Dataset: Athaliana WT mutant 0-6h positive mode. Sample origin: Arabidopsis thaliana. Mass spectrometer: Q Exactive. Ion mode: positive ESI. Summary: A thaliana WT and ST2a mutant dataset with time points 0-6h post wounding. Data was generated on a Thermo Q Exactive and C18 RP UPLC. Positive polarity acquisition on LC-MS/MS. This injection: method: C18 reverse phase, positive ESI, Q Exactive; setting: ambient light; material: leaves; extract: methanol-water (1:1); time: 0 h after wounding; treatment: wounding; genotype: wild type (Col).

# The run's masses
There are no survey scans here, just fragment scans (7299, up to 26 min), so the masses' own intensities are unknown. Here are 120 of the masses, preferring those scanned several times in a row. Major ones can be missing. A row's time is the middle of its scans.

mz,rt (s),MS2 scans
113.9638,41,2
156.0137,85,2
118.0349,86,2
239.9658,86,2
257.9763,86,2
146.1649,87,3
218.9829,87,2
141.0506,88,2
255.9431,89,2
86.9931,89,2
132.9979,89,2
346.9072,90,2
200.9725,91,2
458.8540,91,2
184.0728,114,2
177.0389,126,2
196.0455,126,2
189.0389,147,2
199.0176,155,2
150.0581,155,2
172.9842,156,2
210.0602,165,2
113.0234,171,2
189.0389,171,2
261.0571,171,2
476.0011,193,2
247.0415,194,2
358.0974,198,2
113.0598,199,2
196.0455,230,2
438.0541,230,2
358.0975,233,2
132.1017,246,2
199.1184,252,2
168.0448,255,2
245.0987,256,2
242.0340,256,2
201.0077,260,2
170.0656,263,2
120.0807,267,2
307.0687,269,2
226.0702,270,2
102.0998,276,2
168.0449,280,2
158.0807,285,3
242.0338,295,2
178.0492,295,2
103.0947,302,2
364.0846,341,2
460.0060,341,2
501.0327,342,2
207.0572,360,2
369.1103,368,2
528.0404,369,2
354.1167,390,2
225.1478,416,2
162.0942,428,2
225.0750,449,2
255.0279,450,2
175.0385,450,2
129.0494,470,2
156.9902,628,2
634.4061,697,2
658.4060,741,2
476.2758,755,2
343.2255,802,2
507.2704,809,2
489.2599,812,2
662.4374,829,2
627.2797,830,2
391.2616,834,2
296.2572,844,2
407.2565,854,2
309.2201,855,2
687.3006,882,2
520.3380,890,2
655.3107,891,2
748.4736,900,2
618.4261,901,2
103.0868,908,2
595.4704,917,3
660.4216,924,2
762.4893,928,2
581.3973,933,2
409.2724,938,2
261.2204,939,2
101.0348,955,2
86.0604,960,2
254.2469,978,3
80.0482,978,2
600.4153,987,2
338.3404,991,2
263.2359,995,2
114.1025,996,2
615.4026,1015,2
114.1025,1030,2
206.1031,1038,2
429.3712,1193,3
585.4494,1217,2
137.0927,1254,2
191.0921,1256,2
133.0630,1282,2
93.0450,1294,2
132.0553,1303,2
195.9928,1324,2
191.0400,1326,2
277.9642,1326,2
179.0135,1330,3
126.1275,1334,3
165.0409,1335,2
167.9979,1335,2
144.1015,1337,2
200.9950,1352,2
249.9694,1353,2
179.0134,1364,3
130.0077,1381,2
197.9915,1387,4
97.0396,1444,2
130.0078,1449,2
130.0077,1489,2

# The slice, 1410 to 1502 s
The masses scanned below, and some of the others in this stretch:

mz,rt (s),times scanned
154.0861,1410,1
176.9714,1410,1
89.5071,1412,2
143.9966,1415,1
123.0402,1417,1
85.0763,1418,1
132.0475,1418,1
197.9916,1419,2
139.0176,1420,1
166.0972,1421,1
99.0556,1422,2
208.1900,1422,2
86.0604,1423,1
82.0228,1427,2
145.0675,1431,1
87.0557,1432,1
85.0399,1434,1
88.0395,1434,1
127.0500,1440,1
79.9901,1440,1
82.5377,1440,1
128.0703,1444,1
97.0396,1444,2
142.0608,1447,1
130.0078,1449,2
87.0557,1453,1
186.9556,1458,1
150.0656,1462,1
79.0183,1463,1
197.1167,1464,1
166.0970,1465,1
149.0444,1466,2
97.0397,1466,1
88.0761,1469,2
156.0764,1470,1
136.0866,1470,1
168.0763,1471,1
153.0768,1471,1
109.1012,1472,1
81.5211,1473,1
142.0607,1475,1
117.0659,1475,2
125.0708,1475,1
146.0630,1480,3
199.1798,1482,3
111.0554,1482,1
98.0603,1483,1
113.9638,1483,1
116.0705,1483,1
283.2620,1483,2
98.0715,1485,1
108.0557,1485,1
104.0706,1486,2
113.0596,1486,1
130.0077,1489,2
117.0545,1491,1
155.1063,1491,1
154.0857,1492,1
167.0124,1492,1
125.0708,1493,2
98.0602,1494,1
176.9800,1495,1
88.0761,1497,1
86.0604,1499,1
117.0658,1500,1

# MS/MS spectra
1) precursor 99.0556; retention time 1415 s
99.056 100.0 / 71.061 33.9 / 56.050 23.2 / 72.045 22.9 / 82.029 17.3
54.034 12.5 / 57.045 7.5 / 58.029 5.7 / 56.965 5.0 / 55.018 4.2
Ion C4H7N2O+, likely [M+H]+ of C4H6N2O; structure open.
Structure candidates for C4H6N2O [M+H]+, most likely first:
  3-amino-1,3-dihydropyrrol-2-one, NC1C=CNC1=O 5%
  4,6-dihydro-1H-pyridazin-5-one, O=C1CC=NNC1 4%
  2,5-diazabicyclo[2.2.0]hexan-3-one, O=C1NC2CNC12 3%
  4-iminopyrrolidin-2-one, N=C1CNC(=O)C1 3%
  1,5-diazaspiro[2.3]hexan-4-one, O=C1NCC12CN2 3%
  other 82%
Peak assignments:
  m/z 99.056 C4H7N2O+ precursor
  m/z 82.029 C4H4NO+
  m/z 72.045 C3H6NO+
  m/z 71.061 C3H7N2+
  m/z 58.029 C2H4NO+
  m/z 57.045 C2H5N2+
  m/z 56.050 C3H6N+
  m/z 55.018 C3H3O+
  m/z 54.034 C3H4N+

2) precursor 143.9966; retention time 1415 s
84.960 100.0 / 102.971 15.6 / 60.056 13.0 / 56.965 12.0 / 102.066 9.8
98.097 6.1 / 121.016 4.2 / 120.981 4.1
Likely inorganic or metal-containing ion.

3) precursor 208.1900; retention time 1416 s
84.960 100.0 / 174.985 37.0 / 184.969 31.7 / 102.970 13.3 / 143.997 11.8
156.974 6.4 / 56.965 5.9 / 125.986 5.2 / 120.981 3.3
Likely inorganic or metal-containing ion.

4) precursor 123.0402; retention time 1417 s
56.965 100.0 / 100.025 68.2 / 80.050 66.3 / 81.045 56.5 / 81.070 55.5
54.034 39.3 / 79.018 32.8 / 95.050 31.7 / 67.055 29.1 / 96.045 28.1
Reads as magnesium adduct ion (MgC4H7N2O+). A better scan would help confirm this.

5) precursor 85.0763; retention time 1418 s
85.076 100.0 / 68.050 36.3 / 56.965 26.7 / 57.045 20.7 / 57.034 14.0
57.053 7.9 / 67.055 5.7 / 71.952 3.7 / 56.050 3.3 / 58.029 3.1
Ion C4H9N2+, likely [M+H]+ of C4H8N2; structure open.

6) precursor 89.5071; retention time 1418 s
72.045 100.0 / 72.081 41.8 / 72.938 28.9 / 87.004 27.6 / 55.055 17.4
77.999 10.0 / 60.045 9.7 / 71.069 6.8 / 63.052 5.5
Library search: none. No confident formula.

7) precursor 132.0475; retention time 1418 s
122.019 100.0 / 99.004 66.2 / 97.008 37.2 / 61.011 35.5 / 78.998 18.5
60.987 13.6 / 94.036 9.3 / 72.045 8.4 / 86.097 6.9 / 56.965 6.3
Tentative composition C5H10NOS+. Much of the strong signal is not assigned to this ion.

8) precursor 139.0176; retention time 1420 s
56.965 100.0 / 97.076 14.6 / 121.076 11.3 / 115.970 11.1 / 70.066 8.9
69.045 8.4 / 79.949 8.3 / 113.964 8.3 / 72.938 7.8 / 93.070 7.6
Likely inorganic or metal-containing ion. A better scan would help confirm this.

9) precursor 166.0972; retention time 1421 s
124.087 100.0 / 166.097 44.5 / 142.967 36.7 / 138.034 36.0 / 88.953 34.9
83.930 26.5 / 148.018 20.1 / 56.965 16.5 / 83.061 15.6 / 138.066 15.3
Tentative composition C8H12N3O+.

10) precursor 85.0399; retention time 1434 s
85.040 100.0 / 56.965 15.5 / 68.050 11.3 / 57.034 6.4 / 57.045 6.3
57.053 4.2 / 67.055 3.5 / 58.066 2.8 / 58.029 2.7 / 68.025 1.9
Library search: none. No confident formula. Mass differences fit HCN to 58.029, CO to 57.045. Fragments with one fitting formula: 58.029 C2H4NO+, 57.045 C2H5N2+, 57.034 C3H5O+.

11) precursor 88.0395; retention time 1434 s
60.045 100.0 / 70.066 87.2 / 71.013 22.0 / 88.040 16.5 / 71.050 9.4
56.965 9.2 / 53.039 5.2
Ion C3H6NO2+, likely [M+H]+ of C3H5NO2; structure open.
Structure candidates for C3H5NO2 [M+H]+, most likely first:
  Dehydroalanine, C=C(N)C(=O)O 14%
  2-Oxazolidinone, O=C1NCCO1 14%
  Pyruvamide, CC(=O)C(N)=O 12%
  2-iminiopropanoate, CC(=N)C(=O)O 6%
  3-hydroxy-3-methylaziridin-2-one, CC1(O)NC1=O 3%
  other 51%
Peak assignments:
  m/z 88.040 C3H6NO2+ precursor
  m/z 71.013 C3H3O2+
  m/z 60.045 C2H6NO+

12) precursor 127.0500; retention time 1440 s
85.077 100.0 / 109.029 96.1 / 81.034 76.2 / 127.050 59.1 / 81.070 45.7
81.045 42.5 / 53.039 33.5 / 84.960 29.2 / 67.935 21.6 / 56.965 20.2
Ion C5H7N2O2+, likely [M+H]+ of C5H6N2O2; structure open.

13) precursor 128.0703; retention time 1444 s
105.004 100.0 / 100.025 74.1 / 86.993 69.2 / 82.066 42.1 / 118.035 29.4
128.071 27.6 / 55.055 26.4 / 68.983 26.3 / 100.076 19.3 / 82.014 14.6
Tentative composition C6H10NO2+. Much of the strong signal is not assigned to this ion.

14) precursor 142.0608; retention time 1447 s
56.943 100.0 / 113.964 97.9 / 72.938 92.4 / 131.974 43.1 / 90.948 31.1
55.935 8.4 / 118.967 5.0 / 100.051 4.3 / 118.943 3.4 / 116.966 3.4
Likely inorganic or metal-containing ion.

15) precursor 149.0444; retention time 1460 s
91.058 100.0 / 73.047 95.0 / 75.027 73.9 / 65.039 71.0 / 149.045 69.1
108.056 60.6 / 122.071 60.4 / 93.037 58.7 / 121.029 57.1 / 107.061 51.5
Possibly a dimer of the ion at 75.027. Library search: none. No confident formula. Fragments with one fitting formula: 65.039 C5H5+.

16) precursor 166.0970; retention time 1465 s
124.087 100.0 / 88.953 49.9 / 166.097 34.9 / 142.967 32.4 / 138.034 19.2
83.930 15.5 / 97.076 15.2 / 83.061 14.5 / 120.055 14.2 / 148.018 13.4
Ion C8H12N3O+, likely [M+H]+ of C8H11N3O; structure open.
Peak assignments:
  m/z 166.097 C8H12N3O+ precursor
  m/z 124.087 C6H10N3+
  m/z 120.055 C6H6N3+
  m/z 97.076 C5H9N2+
  m/z 83.061 C4H7N2+

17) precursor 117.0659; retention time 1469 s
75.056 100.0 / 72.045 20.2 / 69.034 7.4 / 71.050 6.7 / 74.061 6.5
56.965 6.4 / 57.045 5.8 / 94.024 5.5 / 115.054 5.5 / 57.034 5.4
Ion C4H9N2O2+, likely [M+H]+ of C4H8N2O2; structure open.
Structure candidates for C4H8N2O2 [M+H]+, most likely first:
  CC(=O)NNC(C)=O 22%
  N-Acetylglycinamide, CC(=O)NCC(N)=O 11%
  N-(formamidomethyl)acetamide, CC(=O)NCNC=O 5%
  other 62%
Peak assignments:
  m/z 75.056 C2H7N2O+
  m/z 74.061 C3H8NO+
  m/z 72.045 C3H6NO+
  m/z 57.045 C2H5N2+
  m/z 57.034 C3H5O+

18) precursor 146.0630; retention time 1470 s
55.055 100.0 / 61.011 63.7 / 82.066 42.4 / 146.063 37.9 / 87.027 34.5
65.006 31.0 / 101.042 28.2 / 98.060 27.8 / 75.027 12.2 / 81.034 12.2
Ion formula C6H12NOS+; adduct and structure open. Likely class: Sulfoxides.
Peak assignments:
  m/z 146.063 C6H12NOS+ precursor
  m/z 101.042 C5H9S+
  m/z 98.060 C5H8NO+
  m/z 87.027 C4H7S+
  m/z 82.066 C5H8N+
  m/z 81.034 C5H5O+
  m/z 75.027 C3H7S+
  m/z 65.006 CH5OS+
  m/z 61.011 C2H5S+
  m/z 55.055 C4H7+

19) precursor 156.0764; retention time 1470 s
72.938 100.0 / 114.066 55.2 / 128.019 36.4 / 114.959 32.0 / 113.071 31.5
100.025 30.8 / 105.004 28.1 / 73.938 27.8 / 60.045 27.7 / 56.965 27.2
Ion C6H10N3O2+, likely [M+H]+ of C6H9N3O2; structure open.

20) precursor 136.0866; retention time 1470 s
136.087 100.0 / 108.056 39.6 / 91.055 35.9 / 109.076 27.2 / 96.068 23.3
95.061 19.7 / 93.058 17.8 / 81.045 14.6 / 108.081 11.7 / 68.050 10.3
Ion formula C7H10N3+; adduct and structure open.
Peak assignments:
  m/z 136.087 C7H10N3+ precursor
  m/z 109.076 C6H9N2+
  m/z 108.056 C5H6N3+
  m/z 95.061 C5H7N2+
  m/z 93.058 C6H7N+•
  m/z 81.045 C4H5N2+
  m/z 68.050 C4H6N+

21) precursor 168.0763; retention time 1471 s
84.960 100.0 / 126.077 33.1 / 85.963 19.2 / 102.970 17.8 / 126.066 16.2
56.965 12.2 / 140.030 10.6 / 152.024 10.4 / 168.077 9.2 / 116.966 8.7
Tentative composition C7H10N3O2+. The call may need more than this one scan. Much of the strong signal is not assigned to this ion.

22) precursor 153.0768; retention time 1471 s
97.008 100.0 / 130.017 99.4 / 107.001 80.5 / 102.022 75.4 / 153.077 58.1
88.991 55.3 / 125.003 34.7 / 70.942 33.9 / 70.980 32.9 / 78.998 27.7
Tentative composition C6H9N4O+. This ion alone may not settle the call. Much of the strong signal is not assigned to this ion.

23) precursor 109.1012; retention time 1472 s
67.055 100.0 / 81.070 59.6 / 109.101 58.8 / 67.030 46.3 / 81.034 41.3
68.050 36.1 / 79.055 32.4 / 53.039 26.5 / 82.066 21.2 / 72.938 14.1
Ion formula C8H13+; adduct and structure open.
Peak assignments:
  m/z 109.101 C8H13+ precursor
  m/z 81.070 C6H9+
  m/z 79.055 C6H7+
  m/z 67.055 C5H7+
  m/z 53.039 C4H5+

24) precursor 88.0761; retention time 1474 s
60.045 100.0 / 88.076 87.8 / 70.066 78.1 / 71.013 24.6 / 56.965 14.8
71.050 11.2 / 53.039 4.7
Ion C4H10NO+, likely [M+H]+ of C4H9NO; structure open.
Structure candidates for C4H9NO [M+H]+, most likely first:
  N-ethylacetamide, CCNC(C)=O 26%
  3-methylazetidin-2-ol, CC1CNC1O 6%
  1-methylazetidin-2-ol, CN1CCC1O 6%
  2-methylazetidin-2-ol, CC1(O)CCN1 4%
  other 58%
Peak assignments:
  m/z 88.076 C4H10NO+ precursor
  m/z 71.050 C4H7O+
  m/z 70.066 C4H8N+
  m/z 60.045 C2H6NO+
  m/z 53.039 C4H5+

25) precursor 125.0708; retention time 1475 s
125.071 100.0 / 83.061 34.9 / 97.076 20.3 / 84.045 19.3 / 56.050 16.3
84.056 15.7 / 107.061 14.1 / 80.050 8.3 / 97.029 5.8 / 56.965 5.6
Ion formula C6H9N2O+; adduct and structure open.
Peak assignments:
  m/z 125.071 C6H9N2O+ precursor
  m/z 107.061 C6H7N2+
  m/z 97.076 C5H9N2+
  m/z 84.045 C4H6NO+
  m/z 83.061 C4H7N2+
  m/z 80.050 C5H6N+
  m/z 56.050 C3H6N+

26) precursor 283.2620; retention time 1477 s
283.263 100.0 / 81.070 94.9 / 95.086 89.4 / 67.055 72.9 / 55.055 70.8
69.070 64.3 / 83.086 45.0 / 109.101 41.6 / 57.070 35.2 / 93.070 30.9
Ion C18H35O2+, likely [M+H]+ of C18H34O2; structure open.
Peak assignments:
  m/z 283.263 C18H35O2+ precursor
  m/z 109.101 C8H13+
  m/z 95.086 C7H11+
  m/z 93.070 C7H9+
  m/z 83.086 C6H11+
  m/z 81.070 C6H9+
  m/z 69.070 C5H9+
  m/z 67.055 C5H7+
  m/z 57.070 C4H9+
  m/z 55.055 C4H7+

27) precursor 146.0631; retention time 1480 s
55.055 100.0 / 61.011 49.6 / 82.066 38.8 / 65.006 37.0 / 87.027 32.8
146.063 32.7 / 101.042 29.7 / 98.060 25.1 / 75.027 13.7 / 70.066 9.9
Ion formula C6H12NOS+; adduct and structure open. Likely class: Sulfoxides.
Peak assignments:
  m/z 146.063 C6H12NOS+ precursor
  m/z 101.042 C5H9S+
  m/z 98.060 C5H8NO+
  m/z 87.027 C4H7S+
  m/z 82.066 C5H8N+
  m/z 75.027 C3H7S+
  m/z 70.066 C4H8N+
  m/z 65.006 CH5OS+
  m/z 61.011 C2H5S+
  m/z 55.055 C4H7+

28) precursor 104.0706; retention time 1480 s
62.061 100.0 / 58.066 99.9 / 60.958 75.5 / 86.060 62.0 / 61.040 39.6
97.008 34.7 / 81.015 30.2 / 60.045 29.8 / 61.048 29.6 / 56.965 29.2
Ion C4H10NO2+, likely [M+H]+ of C4H9NO2; structure open.
Peak assignments:
  m/z 86.060 C4H8NO+
  m/z 62.061 C2H8NO+
  m/z 60.045 C2H6NO+
  m/z 58.066 C3H8N+

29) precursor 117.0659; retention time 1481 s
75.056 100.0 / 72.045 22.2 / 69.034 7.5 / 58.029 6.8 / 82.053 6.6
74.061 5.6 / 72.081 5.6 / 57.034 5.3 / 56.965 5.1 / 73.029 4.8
Ion C4H9N2O2+, likely [M+H]+ of C4H8N2O2; structure open.
Structure candidates for C4H8N2O2 [M+H]+, most likely first:
  CC(=O)NNC(C)=O 23%
  N-Acetylglycinamide, CC(=O)NCC(N)=O 11%
  N-(formamidomethyl)acetamide, CC(=O)NCNC=O 5%
  other 61%
Peak assignments:
  m/z 75.056 C2H7N2O+
  m/z 74.061 C3H8NO+
  m/z 73.029 C3H5O2+
  m/z 72.045 C3H6NO+
  m/z 58.029 C2H4NO+
  m/z 57.034 C3H5O+

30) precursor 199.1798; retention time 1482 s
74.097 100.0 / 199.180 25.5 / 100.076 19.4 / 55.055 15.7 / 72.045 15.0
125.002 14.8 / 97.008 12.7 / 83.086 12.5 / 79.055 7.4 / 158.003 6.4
Ion C11H23N2O+, likely [M+H]+ of C11H22N2O; structure open.
Structure candidates for C11H22N2O [M+H]+, most likely first:
  3-cyclohexyl-1,1-diethylurea, CCN(CC)C(=O)NC1CCCCC1 22%
  3-(cyclopentylmethyl)-1,1-diethylurea, CCN(CC)C(=O)NCC1CCCC1 4%
  other 74%
Peak assignments:
  m/z 199.180 C11H23N2O+ precursor
  m/z 100.076 C5H10NO+
  m/z 83.086 C6H11+
  m/z 79.055 C6H7+
  m/z 74.097 C4H12N+
  m/z 72.045 C3H6NO+
  m/z 55.055 C4H7+

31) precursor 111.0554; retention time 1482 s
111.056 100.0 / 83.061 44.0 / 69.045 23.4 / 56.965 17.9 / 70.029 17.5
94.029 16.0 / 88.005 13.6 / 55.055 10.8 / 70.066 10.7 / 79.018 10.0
Ion formula C5H7N2O+; adduct and structure open.
Peak assignments:
  m/z 111.056 C5H7N2O+ precursor
  m/z 94.029 C5H4NO+
  m/z 83.061 C4H7N2+
  m/z 70.029 C3H4NO+
  m/z 69.045 C3H5N2+
  m/z 55.055 C4H7+

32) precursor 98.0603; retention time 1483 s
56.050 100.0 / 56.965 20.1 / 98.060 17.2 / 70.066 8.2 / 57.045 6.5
Tentative composition C5H8NO+. Possibly formed in the source.
Peak assignments:
  m/z 98.060 C5H8NO+ precursor
  m/z 70.066 C4H8N+
  m/z 56.050 C3H6N+

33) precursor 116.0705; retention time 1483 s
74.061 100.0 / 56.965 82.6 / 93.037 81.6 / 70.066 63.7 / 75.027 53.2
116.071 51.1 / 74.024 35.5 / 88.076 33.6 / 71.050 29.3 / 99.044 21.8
Ion C5H10NO2+, likely [M+H]+ of C5H9NO2; structure open.
Structure candidates for C5H9NO2 [M+H]+, most likely first:
  Allylglycine, C=CCC(N)C(=O)O 8%
  Proline, O=C(O)C1CCCN1 8%
  3-amino-5-methyloxolan-2-one, CC1CC(N)C(=O)O1 4%
  other 80%
Peak assignments:
  m/z 116.071 C5H10NO2+ precursor
  m/z 99.044 C5H7O2+
  m/z 88.076 C4H10NO+
  m/z 74.061 C3H8NO+
  m/z 74.024 C2H4NO2+
  m/z 71.050 C4H7O+
  m/z 70.066 C4H8N+

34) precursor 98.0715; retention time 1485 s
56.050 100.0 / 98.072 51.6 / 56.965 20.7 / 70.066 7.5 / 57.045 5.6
Ion C4H8N3+, likely [M+H]+ of C4H7N3; structure open.
Peak assignments:
  m/z 98.072 C4H8N3+ precursor
  m/z 57.045 C2H5N2+
  m/z 56.050 C3H6N+

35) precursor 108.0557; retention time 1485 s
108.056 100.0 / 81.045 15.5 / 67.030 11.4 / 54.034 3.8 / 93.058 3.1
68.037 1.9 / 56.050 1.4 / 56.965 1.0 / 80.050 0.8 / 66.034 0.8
Ion formula C5H6N3+; adduct and structure open.
Peak assignments:
  m/z 108.056 C5H6N3+ precursor
  m/z 81.045 C4H5N2+
  m/z 67.030 C3H3N2+
  m/z 66.034 C4H4N+
  m/z 54.034 C3H4N+

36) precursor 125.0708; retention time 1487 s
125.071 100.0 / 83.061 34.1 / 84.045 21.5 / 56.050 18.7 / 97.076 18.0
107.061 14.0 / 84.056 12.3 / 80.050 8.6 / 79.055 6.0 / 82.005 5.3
Ion formula C6H9N2O+; adduct and structure open.
Peak assignments:
  m/z 125.071 C6H9N2O+ precursor
  m/z 107.061 C6H7N2+
  m/z 97.076 C5H9N2+
  m/z 84.045 C4H6NO+
  m/z 83.061 C4H7N2+
  m/z 80.050 C5H6N+
  m/z 56.050 C3H6N+

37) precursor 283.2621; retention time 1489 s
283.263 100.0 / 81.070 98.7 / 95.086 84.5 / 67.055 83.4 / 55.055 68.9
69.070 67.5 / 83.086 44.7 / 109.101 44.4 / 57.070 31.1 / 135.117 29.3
Ion C18H35O2+, likely [M+H]+ of C18H34O2; structure open.
Peak assignments:
  m/z 283.263 C18H35O2+ precursor
  m/z 135.117 C10H15+
  m/z 109.101 C8H13+
  m/z 95.086 C7H11+
  m/z 83.086 C6H11+
  m/z 81.070 C6H9+
  m/z 69.070 C5H9+
  m/z 67.055 C5H7+
  m/z 57.070 C4H9+
  m/z 55.055 C4H7+

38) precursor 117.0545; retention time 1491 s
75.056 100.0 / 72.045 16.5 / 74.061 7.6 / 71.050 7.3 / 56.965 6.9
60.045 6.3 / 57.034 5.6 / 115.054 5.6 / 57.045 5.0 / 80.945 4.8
Tentative composition C5H9O3+. Much of the strong signal is not assigned to this ion.

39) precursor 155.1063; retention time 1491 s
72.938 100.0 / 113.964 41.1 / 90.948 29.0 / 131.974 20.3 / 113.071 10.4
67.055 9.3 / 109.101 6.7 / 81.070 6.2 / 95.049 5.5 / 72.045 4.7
Ion C9H15O2+, likely [M+H]+ of C9H14O2; structure open. Much of the strong signal is not assigned to this ion.

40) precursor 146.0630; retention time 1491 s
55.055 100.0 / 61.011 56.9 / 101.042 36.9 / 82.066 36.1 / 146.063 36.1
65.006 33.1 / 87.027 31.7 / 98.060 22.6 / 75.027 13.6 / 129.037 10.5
Ion formula C6H12NOS+; adduct and structure open. Likely class: Sulfoxides.
Peak assignments:
  m/z 146.063 C6H12NOS+ precursor
  m/z 129.037 C6H9OS+
  m/z 101.042 C5H9S+
  m/z 98.060 C5H8NO+
  m/z 87.027 C4H7S+
  m/z 82.066 C5H8N+
  m/z 75.027 C3H7S+
  m/z 65.006 CH5OS+
  m/z 61.011 C2H5S+
  m/z 55.055 C4H7+

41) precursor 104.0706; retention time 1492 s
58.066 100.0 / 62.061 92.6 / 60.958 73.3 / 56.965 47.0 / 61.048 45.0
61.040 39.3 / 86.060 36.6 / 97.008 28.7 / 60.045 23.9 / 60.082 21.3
Ion C4H10NO2+, likely [M+H]+ of C4H9NO2; structure open.
Peak assignments:
  m/z 86.060 C4H8NO+
  m/z 62.061 C2H8NO+
  m/z 60.082 C3H10N+
  m/z 60.045 C2H6NO+
  m/z 58.066 C3H8N+

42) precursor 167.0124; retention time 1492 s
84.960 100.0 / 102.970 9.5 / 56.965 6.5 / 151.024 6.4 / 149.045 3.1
Likely inorganic or metal-containing ion.

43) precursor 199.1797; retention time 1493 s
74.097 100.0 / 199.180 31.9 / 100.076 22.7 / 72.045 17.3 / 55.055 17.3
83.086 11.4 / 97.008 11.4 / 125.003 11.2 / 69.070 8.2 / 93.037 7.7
Ion C11H23N2O+, likely [M+H]+ of C11H22N2O; structure open.
Structure candidates for C11H22N2O [M+H]+, most likely first:
  3-cyclohexyl-1,1-diethylurea, CCN(CC)C(=O)NC1CCCCC1 22%
  3-(cyclopentylmethyl)-1,1-diethylurea, CCN(CC)C(=O)NCC1CCCC1 4%
  other 74%
Peak assignments:
  m/z 199.180 C11H23N2O+ precursor
  m/z 100.076 C5H10NO+
  m/z 83.086 C6H11+
  m/z 74.097 C4H12N+
  m/z 72.045 C3H6NO+
  m/z 69.070 C5H9+
  m/z 55.055 C4H7+

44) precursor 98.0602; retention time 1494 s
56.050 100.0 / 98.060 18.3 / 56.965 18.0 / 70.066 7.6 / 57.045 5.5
Tentative composition C5H8NO+. Possibly formed in the source.
Peak assignments:
  m/z 98.060 C5H8NO+ precursor
  m/z 70.066 C4H8N+
  m/z 56.050 C3H6N+

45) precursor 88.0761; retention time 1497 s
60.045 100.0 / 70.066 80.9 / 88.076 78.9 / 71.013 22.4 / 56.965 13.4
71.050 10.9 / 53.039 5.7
Ion C4H10NO+, likely [M+H]+ of C4H9NO; structure open.
Structure candidates for C4H9NO [M+H]+, most likely first:
  N-ethylacetamide, CCNC(C)=O 26%
  3-methylazetidin-2-ol, CC1CNC1O 6%
  1-methylazetidin-2-ol, CN1CCC1O 6%
  2-methylazetidin-2-ol, CC1(O)CCN1 4%
  other 58%
Peak assignments:
  m/z 88.076 C4H10NO+ precursor
  m/z 71.050 C4H7O+
  m/z 70.066 C4H8N+
  m/z 60.045 C2H6NO+
  m/z 53.039 C4H5+

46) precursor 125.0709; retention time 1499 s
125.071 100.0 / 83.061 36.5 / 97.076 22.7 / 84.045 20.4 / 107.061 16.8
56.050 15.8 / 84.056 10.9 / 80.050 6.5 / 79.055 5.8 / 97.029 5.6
Ion formula C6H9N2O+; adduct and structure open.
Peak assignments:
  m/z 125.071 C6H9N2O+ precursor
  m/z 107.061 C6H7N2+
  m/z 97.076 C5H9N2+
  m/z 84.045 C4H6NO+
  m/z 83.061 C4H7N2+
  m/z 80.050 C5H6N+
  m/z 56.050 C3H6N+

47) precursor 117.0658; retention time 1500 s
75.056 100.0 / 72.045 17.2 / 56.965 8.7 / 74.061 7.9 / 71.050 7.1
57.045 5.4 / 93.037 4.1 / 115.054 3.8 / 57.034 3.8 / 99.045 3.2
Ion C4H9N2O2+, likely [M+H]+ of C4H8N2O2; structure open.
Structure candidates for C4H8N2O2 [M+H]+, most likely first:
  CC(=O)NNC(C)=O 22%
  N-Acetylglycinamide, CC(=O)NCC(N)=O 11%
  N-(formamidomethyl)acetamide, CC(=O)NCNC=O 5%
  other 62%
Peak assignments:
  m/z 75.056 C2H7N2O+
  m/z 74.061 C3H8NO+
  m/z 72.045 C3H6NO+
  m/z 57.045 C2H5N2+

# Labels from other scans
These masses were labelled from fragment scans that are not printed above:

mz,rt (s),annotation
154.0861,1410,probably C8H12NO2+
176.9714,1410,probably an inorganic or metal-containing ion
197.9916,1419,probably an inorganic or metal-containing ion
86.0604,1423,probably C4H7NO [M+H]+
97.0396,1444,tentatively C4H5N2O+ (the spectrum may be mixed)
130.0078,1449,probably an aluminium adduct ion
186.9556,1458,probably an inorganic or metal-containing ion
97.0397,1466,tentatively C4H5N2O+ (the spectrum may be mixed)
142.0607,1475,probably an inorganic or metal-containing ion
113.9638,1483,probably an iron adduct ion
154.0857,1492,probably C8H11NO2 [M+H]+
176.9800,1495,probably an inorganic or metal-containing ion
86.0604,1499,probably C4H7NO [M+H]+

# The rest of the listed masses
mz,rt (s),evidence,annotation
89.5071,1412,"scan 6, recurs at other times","no label (perhaps background, or a peak's tail)"
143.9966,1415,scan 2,probably an inorganic or metal-containing ion
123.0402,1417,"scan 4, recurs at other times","probably a magnesium adduct ion (perhaps background, or a peak's tail)"
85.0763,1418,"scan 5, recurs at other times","probably C4H8N2 [M+H]+ (perhaps background, or a peak's tail)"
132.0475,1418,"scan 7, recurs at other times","tentatively C5H10NOS+ (the spectrum may be mixed) (perhaps background, or a peak's tail)"
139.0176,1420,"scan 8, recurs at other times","probably an inorganic or metal-containing ion (perhaps background, or a peak's tail)"
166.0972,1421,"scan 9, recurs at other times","tentatively C8H12N3O+ (perhaps background, or a peak's tail)"
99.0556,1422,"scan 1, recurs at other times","probably C4H6N2O [M+H]+ (perhaps background, or a peak's tail)"
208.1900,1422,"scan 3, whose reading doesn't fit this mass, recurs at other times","no label (perhaps background, or a peak's tail)"
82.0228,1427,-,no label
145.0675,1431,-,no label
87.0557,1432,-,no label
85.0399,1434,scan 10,no label
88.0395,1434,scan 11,probably C3H5NO2 [M+H]+
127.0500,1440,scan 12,probably C5H6N2O2 [M+H]+
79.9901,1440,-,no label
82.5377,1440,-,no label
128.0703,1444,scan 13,tentatively C6H10NO2+ (the spectrum may be mixed)
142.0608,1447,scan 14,probably an inorganic or metal-containing ion
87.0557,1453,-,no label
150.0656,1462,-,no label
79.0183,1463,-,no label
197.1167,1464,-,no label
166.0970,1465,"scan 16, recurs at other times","probably C8H11N3O [M+H]+ (perhaps background, or a peak's tail)"
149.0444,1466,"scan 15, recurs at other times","no label (perhaps background, or a peak's tail)"
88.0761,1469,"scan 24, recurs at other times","probably C4H9NO [M+H]+ (perhaps background, or a peak's tail)"
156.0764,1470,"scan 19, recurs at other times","probably C6H9N3O2 [M+H]+ (perhaps background, or a peak's tail)"
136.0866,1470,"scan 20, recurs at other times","C7H10N3+ (perhaps background, or a peak's tail)"
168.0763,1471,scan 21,tentatively C7H10N3O2+ (the spectrum may be mixed)
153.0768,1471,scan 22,tentatively C6H9N4O+ (the spectrum may be mixed)
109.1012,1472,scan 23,C8H13+
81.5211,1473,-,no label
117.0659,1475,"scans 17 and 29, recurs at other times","probably C4H8N2O2 [M+H]+ (perhaps background, or a peak's tail)"
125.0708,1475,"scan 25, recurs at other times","C6H9N2O+ (perhaps background, or a peak's tail)"
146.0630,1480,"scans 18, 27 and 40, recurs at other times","C6H12NOS+ (perhaps background, or a peak's tail)"
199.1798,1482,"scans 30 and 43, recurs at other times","probably C11H22N2O [M+H]+ (perhaps background, or a peak's tail)"
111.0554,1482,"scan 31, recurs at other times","C5H7N2O+ (perhaps background, or a peak's tail)"
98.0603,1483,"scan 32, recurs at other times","tentatively C5H8NO+ (perhaps background, or a peak's tail)"
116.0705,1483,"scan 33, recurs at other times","probably C5H9NO2 [M+H]+ (perhaps background, or a peak's tail)"
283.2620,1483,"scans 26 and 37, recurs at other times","probably C18H34O2 [M+H]+ (perhaps background, or a peak's tail)"
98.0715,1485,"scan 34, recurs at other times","probably C4H7N3 [M+H]+ (perhaps background, or a peak's tail)"
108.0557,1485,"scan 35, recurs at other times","C5H6N3+ (perhaps background, or a peak's tail)"
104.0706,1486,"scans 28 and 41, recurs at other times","probably C4H9NO2 [M+H]+ (perhaps background, or a peak's tail)"
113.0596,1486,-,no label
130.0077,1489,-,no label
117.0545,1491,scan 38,tentatively C5H9O3+ (the spectrum may be mixed)
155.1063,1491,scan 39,probably C9H14O2 [M+H]+ (the spectrum may be mixed)
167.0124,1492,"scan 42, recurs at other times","probably an inorganic or metal-containing ion (perhaps background, or a peak's tail)"
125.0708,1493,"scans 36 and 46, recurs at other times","C6H9N2O+ (perhaps background, or a peak's tail)"
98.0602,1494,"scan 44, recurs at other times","tentatively C5H8NO+ (perhaps background, or a peak's tail)"
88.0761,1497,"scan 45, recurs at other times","probably C4H9NO [M+H]+ (perhaps background, or a peak's tail)"
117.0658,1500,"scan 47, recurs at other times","probably C4H8N2O2 [M+H]+ (perhaps background, or a peak's tail)"